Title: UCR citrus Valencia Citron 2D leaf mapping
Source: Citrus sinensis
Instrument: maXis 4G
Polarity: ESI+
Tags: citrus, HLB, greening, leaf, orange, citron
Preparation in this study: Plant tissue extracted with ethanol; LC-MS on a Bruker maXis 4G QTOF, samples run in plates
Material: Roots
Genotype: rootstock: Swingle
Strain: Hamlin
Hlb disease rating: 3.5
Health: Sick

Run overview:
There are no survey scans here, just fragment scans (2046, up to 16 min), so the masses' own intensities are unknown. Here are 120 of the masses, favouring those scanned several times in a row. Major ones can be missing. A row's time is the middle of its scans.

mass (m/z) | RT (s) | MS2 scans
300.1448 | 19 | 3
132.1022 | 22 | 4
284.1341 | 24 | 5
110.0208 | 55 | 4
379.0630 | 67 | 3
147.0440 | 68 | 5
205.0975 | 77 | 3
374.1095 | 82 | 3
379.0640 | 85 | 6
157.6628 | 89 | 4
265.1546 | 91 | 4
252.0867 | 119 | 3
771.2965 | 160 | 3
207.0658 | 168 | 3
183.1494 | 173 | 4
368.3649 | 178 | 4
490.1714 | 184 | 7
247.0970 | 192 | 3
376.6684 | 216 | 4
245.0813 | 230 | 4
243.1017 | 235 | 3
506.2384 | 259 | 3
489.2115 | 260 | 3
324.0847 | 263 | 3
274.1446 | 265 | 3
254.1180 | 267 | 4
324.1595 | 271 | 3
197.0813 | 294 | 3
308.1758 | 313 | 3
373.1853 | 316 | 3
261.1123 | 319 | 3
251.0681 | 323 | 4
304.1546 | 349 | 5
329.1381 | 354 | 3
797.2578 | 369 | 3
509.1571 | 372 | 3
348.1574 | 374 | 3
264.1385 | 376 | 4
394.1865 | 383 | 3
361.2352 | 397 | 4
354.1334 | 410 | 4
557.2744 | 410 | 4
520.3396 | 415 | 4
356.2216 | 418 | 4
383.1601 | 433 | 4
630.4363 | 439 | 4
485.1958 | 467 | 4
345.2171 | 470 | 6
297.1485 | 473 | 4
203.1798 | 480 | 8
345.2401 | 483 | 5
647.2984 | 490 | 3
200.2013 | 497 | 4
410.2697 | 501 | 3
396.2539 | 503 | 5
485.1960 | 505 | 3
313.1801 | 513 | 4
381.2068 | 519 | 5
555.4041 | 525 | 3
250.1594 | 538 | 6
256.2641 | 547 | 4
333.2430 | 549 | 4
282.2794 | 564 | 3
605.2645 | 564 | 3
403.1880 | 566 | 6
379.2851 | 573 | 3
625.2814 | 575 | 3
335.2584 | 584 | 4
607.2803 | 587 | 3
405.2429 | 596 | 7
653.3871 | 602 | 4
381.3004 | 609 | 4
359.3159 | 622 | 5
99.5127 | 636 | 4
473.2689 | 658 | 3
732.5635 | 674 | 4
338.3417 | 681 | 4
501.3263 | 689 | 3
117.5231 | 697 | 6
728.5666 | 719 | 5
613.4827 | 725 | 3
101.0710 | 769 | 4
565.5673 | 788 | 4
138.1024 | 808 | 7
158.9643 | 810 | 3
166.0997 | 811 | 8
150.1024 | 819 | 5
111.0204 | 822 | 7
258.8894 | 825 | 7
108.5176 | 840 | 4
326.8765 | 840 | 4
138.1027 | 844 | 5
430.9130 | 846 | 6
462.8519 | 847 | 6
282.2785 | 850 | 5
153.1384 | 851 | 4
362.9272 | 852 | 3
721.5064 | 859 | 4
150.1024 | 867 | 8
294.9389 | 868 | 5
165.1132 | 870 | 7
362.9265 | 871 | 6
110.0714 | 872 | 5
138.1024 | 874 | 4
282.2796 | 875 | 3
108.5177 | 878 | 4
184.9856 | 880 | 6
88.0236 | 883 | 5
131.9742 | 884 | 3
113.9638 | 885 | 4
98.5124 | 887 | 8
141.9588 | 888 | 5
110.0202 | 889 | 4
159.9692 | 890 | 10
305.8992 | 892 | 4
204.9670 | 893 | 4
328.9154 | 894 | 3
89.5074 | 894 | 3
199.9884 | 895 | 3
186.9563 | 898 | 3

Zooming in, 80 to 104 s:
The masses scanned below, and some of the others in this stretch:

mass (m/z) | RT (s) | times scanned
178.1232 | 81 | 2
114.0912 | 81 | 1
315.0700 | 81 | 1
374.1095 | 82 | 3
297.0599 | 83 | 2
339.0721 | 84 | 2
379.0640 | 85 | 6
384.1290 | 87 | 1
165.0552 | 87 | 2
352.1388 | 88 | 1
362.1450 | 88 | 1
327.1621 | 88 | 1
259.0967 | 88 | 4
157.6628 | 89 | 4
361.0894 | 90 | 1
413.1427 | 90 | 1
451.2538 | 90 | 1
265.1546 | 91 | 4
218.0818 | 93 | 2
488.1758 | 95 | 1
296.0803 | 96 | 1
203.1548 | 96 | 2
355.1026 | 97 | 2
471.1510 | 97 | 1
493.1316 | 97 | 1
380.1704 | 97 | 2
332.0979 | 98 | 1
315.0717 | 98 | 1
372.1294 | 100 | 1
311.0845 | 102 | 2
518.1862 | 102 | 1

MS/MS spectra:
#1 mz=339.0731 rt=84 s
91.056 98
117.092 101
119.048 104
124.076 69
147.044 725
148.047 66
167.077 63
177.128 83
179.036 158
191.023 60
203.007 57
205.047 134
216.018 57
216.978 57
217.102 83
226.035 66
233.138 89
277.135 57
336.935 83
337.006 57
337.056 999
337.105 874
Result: Ion formula probably C15H15O9+. A better scan would help confirm this.

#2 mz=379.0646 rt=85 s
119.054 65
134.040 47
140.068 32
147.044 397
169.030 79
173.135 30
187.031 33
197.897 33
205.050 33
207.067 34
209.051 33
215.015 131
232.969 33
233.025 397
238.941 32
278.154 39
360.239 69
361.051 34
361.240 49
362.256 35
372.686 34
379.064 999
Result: Ion formula probably C15H16NaO10+. A better scan would help confirm this.
Candidates for C15H16O10 [M+Na]+, with the chance of each: Coumaroyl + C6H9O8, O=C(C=Cc1ccc(O)cc1)OC(C(=O)O)C(O)C(O)C(O)C(=O)O 0.14; other 0.86
Assigned peaks: 147.044 = C9H7O2+; 205.050 = C11H9O4+ loss of C4H7NaO6; 215.015 = C6H8NaO7+ loss of C9H8O3; 233.025 = C6H10NaO8+ loss of C9H6O2; 361.051 = C15H14NaO9+ loss of H2O; 379.064 = precursor

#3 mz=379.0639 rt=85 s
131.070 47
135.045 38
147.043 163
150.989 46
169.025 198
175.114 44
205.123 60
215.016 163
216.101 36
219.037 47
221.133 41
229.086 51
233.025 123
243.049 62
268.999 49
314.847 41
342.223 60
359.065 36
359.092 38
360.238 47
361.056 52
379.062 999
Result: Ion formula probably C15H16NaO10+.
Candidates for C15H16O10 [M+Na]+, with the chance of each: Coumaroyl + C6H9O8, O=C(C=Cc1ccc(O)cc1)OC(C(=O)O)C(O)C(O)C(O)C(=O)O 0.15; other 0.85
Assigned peaks: 131.070 = C6H11O3+; 135.045 = C8H7O2+; 169.025 = C9H6NaO2+; 215.016 = C6H8NaO7+ loss of C9H8O3; 233.025 = C6H10NaO8+ loss of C9H6O2; 361.056 = C15H14NaO9+ loss of H2O; 379.062 = precursor

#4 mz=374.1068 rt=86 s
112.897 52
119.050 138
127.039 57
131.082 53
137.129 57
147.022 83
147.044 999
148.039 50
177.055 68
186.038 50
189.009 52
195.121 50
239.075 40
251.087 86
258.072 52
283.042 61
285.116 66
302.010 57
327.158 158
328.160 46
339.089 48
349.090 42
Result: Likely formula C15H16O10 ([M+NH4]+, ion C15H20NO10+). This ion alone may not settle the call.
Assigned peaks: 119.050 = C8H7O+; 127.039 = C6H7O3+; 147.044 = C9H7O2+; 177.055 = C10H9O3+ loss of C5H11NO7; 186.038 = C7H8NO5+ loss of C8H12O5; 239.075 = C8H15O8+ loss of C7H5NO2

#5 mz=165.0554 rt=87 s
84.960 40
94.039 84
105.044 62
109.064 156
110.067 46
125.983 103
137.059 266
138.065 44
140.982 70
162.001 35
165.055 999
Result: The ion is C9H9O3+. A better scan would help confirm this.

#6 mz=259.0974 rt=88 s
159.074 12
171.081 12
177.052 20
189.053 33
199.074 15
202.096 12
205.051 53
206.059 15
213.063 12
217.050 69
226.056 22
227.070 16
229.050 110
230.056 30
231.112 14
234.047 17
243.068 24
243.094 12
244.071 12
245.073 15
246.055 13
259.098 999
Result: Likely formula C15H14O4 ([M+H]+, ion C15H15O4+).
Candidates for C15H14O4 [M+H]+, with the chance of each: Ptaeroxylin, CC1=CCc2c(cc3oc(C)cc(=O)c3c2O)OC1 0.31; other 0.69
Assigned peaks: 171.081 = C12H11O+ loss of C3H4O3; 199.074 = C13H11O2+ loss of C2H4O2; 205.051 = C11H9O4+ loss of C4H6; 217.050 = C12H9O4+ loss of C3H6; 227.070 = C14H11O3+ loss of CH4O; 229.050 = C13H9O4+ loss of C2H6; 259.098 = precursor

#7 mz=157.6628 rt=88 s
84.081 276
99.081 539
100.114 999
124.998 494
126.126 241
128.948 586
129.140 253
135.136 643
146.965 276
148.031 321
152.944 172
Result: Formula: undetermined. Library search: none.

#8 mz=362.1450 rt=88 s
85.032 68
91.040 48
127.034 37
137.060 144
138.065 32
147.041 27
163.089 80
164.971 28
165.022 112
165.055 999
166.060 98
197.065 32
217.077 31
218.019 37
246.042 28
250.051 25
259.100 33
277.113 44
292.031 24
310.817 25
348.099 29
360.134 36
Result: Ion formula probably C15H24NO9+. This ion alone may not settle the call.
Assigned peaks: 91.040 = C3H7O3+; 137.060 = C8H9O2+; 165.055 = C9H9O3+ loss of C6H15NO6

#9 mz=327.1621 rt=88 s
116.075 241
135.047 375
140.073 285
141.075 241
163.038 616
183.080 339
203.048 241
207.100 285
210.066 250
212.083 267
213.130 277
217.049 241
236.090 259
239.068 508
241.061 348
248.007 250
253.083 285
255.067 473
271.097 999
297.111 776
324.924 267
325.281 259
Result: Ion formula probably C20H23O4+. A better scan would help confirm this.

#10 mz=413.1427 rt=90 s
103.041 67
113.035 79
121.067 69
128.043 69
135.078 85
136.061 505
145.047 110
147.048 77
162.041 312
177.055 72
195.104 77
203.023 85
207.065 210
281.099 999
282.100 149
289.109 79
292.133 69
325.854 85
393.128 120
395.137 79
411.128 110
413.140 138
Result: [M+H]+ of C15H20N6O8, probably N6-Threonylcarbamoyladenosine, CC(O)C(NC(=O)Nc1ncnc2c1ncn2C1OC(CO)C(O)C1O)C(=O)O.
Candidates for C15H20N6O8 [M+H]+, with the chance of each: N6-Threonylcarbamoyladenosine, CC(O)C(NC(=O)Nc1ncnc2c1ncn2C1OC(CO)C(O)C1O)C(=O)O 0.75; other 0.25
Assigned peaks: 113.035 = C4H5N2O2+; 177.055 = C10H9O3+; 281.099 = C10H13N6O4+ (*n1cnc2c(NC(=O)NC(C(=O)O)C(C)O)ncnc21); 413.140 = precursor

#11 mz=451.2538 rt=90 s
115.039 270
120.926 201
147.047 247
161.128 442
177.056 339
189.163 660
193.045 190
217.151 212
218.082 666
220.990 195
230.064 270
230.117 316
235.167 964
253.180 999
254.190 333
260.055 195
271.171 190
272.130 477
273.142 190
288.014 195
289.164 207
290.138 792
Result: Ion formula probably C21H39O10+. A better scan would help confirm this. Much of the strong signal is not assigned to this ion.

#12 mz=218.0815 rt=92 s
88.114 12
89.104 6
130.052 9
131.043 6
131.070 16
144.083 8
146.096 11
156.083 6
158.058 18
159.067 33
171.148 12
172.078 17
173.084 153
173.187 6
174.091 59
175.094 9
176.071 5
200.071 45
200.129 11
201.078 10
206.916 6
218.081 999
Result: Tentatively 2-(1-methyl-4-oxoquinolin-2-yl)acetic acid, Cn1c(CC(=O)O)cc(=O)c2ccccc21 (C12H11NO3, [M+H]+).
Candidates for C12H11NO3 [M+H]+, with the chance of each: 2-(1-methyl-4-oxoquinolin-2-yl)acetic acid, Cn1c(CC(=O)O)cc(=O)c2ccccc21 0.53; 2-(1-methyl-2-oxoquinolin-4-yl)acetic acid, Cn1c(=O)cc(CC(=O)O)c2ccccc21 0.06; other 0.41
Assigned peaks: 146.096 = C10H12N+ loss of C2O3; 174.091 = C11H12NO+ loss of CO2; 200.071 = C12H10NO2+ loss of H2O; 218.081 = precursor

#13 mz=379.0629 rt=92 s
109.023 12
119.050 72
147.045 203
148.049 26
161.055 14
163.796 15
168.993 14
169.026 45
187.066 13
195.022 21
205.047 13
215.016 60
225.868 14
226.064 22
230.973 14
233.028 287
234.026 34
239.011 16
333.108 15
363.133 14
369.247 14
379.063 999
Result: Comes out with scan 4, and the two masses fit one molecule, C15H16O10, as [M+NH4]+ there and [M+Na]+ here. Tentatively Coumaroyl + C6H9O8, O=C(C=Cc1ccc(O)cc1)OC(C(=O)O)C(O)C(O)C(O)C(=O)O (C15H16O10, [M+Na]+).
Candidates for C15H16O10 [M+Na]+, with the chance of each: Coumaroyl + C6H9O8, O=C(C=Cc1ccc(O)cc1)OC(C(=O)O)C(O)C(O)C(O)C(=O)O 0.62; other 0.38
Assigned peaks: 119.050 = C8H7O+; 147.045 = C9H7O2+; 169.026 = C9H6NaO2+; 205.047 = C9H10NaO4+ loss of C6H6O6; 215.016 = C6H8NaO7+ loss of C9H8O3; 379.063 = precursor

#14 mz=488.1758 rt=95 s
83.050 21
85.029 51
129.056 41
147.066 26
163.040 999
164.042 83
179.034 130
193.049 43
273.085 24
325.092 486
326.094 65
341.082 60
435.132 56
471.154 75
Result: [M+NH4]+ of C21H26O12; a weak lead is CC1OC(OCC2OC(Oc3ccc4ccc(=O)oc4c3)C(O)C(O)C2O)C(O)C(O)C1O or something close to it. Class: Coumarins and derivatives.
Assigned peaks: 85.029 = C4H5O2+; 129.056 = C6H9O3+; 163.040 = C9H7O3+; 179.034 = C9H7O4+; 193.049 = C10H9O4+; 325.092 = C15H17O8+ loss of C6H13NO4; 435.132 = C21H23O10+ loss of 2 H2O + NH3; 471.154 = C21H27O12+ loss of NH3

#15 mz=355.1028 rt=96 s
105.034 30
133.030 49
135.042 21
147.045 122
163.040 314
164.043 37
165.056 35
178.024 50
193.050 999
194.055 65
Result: [M+H]+ of C16H18O9; a weak lead is Chlorogenic Acid, O=C(C=Cc1ccc(O)c(O)c1)OC1CC(O)(C(=O)O)CC(O)C1O or something close to it.
Candidates for C16H18O9 [M+H]+, with the chance of each: Chlorogenic Acid, O=C(C=Cc1ccc(O)c(O)c1)OC1CC(O)(C(=O)O)CC(O)C1O 0.37; Scopolin, COc1cc2ccc(=O)oc2cc1OC1OC(CO)C(O)C(O)C1O 0.12; Magnolioside, COc1cc2oc(=O)ccc2cc1OC1OC(CO)C(O)C(O)C1O 0.05; other 0.46
Assigned peaks: 133.030 = C8H5O2+; 147.045 = C9H7O2+; 163.040 = C9H7O3+ loss of C7H12O6; 193.050 = C10H9O4+ loss of C6H10O5

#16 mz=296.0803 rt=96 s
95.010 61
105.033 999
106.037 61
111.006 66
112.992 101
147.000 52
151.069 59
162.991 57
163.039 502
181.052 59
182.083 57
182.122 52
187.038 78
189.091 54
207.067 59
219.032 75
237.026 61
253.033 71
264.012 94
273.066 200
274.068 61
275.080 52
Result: Formula: undetermined. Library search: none.

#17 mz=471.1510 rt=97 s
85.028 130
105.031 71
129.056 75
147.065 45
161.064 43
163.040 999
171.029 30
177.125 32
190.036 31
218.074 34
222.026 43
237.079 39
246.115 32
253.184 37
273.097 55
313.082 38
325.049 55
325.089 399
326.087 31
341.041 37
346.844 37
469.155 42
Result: Elutes with scan 14, and together they fit one molecule, C21H26O12, as [M+NH4]+ there and [M+H]+ here. So this ion is probably C21H27O12+.
Candidates for C21H26O12 [M+H]+, with the chance of each: CC1OC(OCC2OC(Oc3ccc4ccc(=O)oc4c3)C(O)C(O)C2O)C(O)C(O)C1O 0.18; other 0.82
Assigned peaks: 85.028 = C4H5O2+; 147.065 = C6H11O4+; 163.040 = C9H7O3+; 273.097 = C12H17O7+ loss of C9H10O5; 325.089 = C15H17O8+ loss of C6H10O4

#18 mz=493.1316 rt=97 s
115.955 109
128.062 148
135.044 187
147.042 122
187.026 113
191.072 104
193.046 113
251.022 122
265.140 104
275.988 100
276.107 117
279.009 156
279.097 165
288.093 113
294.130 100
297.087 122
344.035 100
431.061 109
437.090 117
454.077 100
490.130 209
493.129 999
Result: Appears at about the same time as scan 14, and the two masses fit one molecule, C21H26O12, as [M+NH4]+ there and [M+Na]+ here. The ion is then C21H26NaO12+.

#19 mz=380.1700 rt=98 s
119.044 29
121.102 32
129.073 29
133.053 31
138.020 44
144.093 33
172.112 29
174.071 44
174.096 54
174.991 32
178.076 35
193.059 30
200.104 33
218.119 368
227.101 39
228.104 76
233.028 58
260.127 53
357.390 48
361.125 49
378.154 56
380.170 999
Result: Ion formula probably C19H26NO7+. A better scan would help confirm this.
Assigned peaks: 121.102 = C9H13+; 172.112 = C12H14N+; 218.119 = C13H16NO2+ loss of C6H10O5; 260.127 = C15H18NO3+ loss of C4H8O4; 380.170 = precursor

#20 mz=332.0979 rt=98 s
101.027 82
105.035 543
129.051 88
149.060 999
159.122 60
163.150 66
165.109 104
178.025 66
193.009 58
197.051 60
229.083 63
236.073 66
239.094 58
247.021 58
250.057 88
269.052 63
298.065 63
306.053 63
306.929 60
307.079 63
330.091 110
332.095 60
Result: Likely formula C13H14O9 ([M+NH4]+, ion C13H18NO9+). A better scan would help confirm this.
Candidates for C13H14O9 [M+NH4]+, with the chance of each: 2-benzoyloxy-3,4,5-trihydroxyhexanedioic acid, O=C(OC(C(=O)O)C(O)C(O)C(O)C(=O)O)c1ccccc1 0.45; O=C(OC(C(O)C(=O)O)C(O)C(O)C(=O)O)c1ccccc1 (in silico) 0.04; other 0.51
Assigned peaks: 149.060 = C9H9O2+ loss of C4H9NO7; 239.094 = C12H15O5+ loss of CH3NO4; 250.057 = C8H12NO8+ loss of C5H6O

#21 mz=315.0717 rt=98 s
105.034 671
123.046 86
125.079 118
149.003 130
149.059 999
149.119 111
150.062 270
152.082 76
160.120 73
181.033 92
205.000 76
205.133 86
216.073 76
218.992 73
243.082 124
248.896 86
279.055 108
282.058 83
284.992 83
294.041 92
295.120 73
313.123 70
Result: Appears at about the same time as scan 20, and together they fit one molecule, C13H14O9, as [M+NH4]+ there and [M+H]+ here. Tentatively 2-benzoyloxy-3,4,5-trihydroxyhexanedioic acid, O=C(OC(C(=O)O)C(O)C(O)C(O)C(=O)O)c1ccccc1 (C13H14O9, [M+H]+). A better scan would help confirm this.
Candidates for C13H14O9 [M+H]+, with the chance of each: 2-benzoyloxy-3,4,5-trihydroxyhexanedioic acid, O=C(OC(C(=O)O)C(O)C(O)C(O)C(=O)O)c1ccccc1 0.59; other 0.41
Assigned peaks: 105.034 = C7H5O+; 149.059 = C9H9O2+ loss of C4H6O7

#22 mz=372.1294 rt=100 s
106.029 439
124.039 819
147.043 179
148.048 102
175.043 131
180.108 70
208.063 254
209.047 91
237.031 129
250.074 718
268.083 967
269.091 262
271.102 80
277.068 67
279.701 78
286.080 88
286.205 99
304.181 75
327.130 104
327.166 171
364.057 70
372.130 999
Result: Likely formula C16H21NO9 ([M+H]+, ion C16H22NO9+). A better scan would help confirm this.
Assigned peaks: 106.029 = C6H4NO+; 124.039 = C6H6NO2+; 268.083 = C12H14NO6+ loss of C4H8O3

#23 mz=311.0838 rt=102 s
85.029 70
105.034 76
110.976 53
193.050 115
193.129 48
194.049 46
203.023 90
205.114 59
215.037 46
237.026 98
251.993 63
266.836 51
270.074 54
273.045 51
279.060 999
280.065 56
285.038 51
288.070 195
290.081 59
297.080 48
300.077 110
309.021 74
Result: Low-mass fragments fit 85.029 C4H5O2+. Tentative formulas, best first: C17H15N2O2S+ 0.11. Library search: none.

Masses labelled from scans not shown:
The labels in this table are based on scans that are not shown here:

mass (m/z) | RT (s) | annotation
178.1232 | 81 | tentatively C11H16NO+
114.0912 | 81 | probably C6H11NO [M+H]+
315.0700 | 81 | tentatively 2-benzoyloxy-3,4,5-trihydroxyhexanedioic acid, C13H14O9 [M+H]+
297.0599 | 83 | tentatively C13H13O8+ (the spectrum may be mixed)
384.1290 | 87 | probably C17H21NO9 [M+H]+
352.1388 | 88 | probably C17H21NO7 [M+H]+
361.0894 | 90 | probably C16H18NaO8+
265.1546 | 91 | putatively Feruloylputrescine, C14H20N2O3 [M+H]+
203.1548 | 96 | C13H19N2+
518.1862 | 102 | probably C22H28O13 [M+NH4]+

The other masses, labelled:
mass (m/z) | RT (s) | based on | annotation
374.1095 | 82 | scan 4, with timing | probably [M+NH4]+ of the molecule that gives 379.0640 (tentatively Coumaroyl + C6H9O8)
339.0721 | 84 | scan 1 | tentatively C15H15O9+
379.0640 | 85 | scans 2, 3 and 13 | tentatively Coumaroyl + C6H9O8, C15H16O10 [M+Na]+
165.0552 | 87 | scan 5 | probably C9H9O3+
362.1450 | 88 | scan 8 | tentatively C15H24NO9+
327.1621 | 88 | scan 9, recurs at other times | tentatively C20H23O4+ (perhaps background, or a peak's tail)
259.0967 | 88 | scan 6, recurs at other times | probably C15H14O4 [M+H]+ (perhaps background, or a peak's tail)
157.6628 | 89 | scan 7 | unknown
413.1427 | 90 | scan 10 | likely N6-Threonylcarbamoyladenosine, C15H20N6O8 [M+H]+
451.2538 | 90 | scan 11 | tentatively C21H39O10+ (the spectrum may be mixed)
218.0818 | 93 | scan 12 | tentatively 2-(1-methyl-4-oxoquinolin-2-yl)acetic acid, C12H11NO3 [M+H]+
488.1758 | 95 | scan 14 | tentatively CC1OC(OCC2OC(Oc3ccc4ccc(=O)oc4c3)C(O)C(O)C2O)C(O)C(O)C1O or an isomer, C21H26O12 [M+NH4]+
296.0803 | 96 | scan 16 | unknown
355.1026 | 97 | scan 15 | tentatively Chlorogenic Acid or an isomer, C16H18O9 [M+H]+
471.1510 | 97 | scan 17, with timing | probably [M+H]+ of the molecule that gives 488.1758 (C21H26O12)
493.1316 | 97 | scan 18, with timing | probably [M+Na]+ of the molecule that gives 488.1758 (C21H26O12)
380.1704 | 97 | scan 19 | tentatively C19H26NO7+
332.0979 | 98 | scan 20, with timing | probably [M+NH4]+ of the molecule that gives 315.0717 (C13H14O9)
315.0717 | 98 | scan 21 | tentatively 2-benzoyloxy-3,4,5-trihydroxyhexanedioic acid, C13H14O9 [M+H]+
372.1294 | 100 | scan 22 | probably C16H21NO9 [M+H]+
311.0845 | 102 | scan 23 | unknown

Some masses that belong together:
- At 85 s, 2 masses probably come from one molecule, tentatively Coumaroyl + C6H9O8 (C15H16O10): 379.0640 [M+Na]+ and 374.1095 [M+NH4]+.
- At 95 s, 3 masses probably come from one molecule, tentatively CC1OC(OCC2OC(Oc3ccc4ccc(=O)oc4c3)C(O)C(O)C2O)C(O)C(O)C1O or an isomer (C21H26O12): 488.1758 [M+NH4]+, 471.1510 [M+H]+ and 493.1316 [M+Na]+.
- At 98 s, 2 masses probably come from one molecule, tentatively 2-benzoyloxy-3,4,5-trihydroxyhexanedioic acid (C13H14O9): 315.0717 [M+H]+ and 332.0979 [M+NH4]+.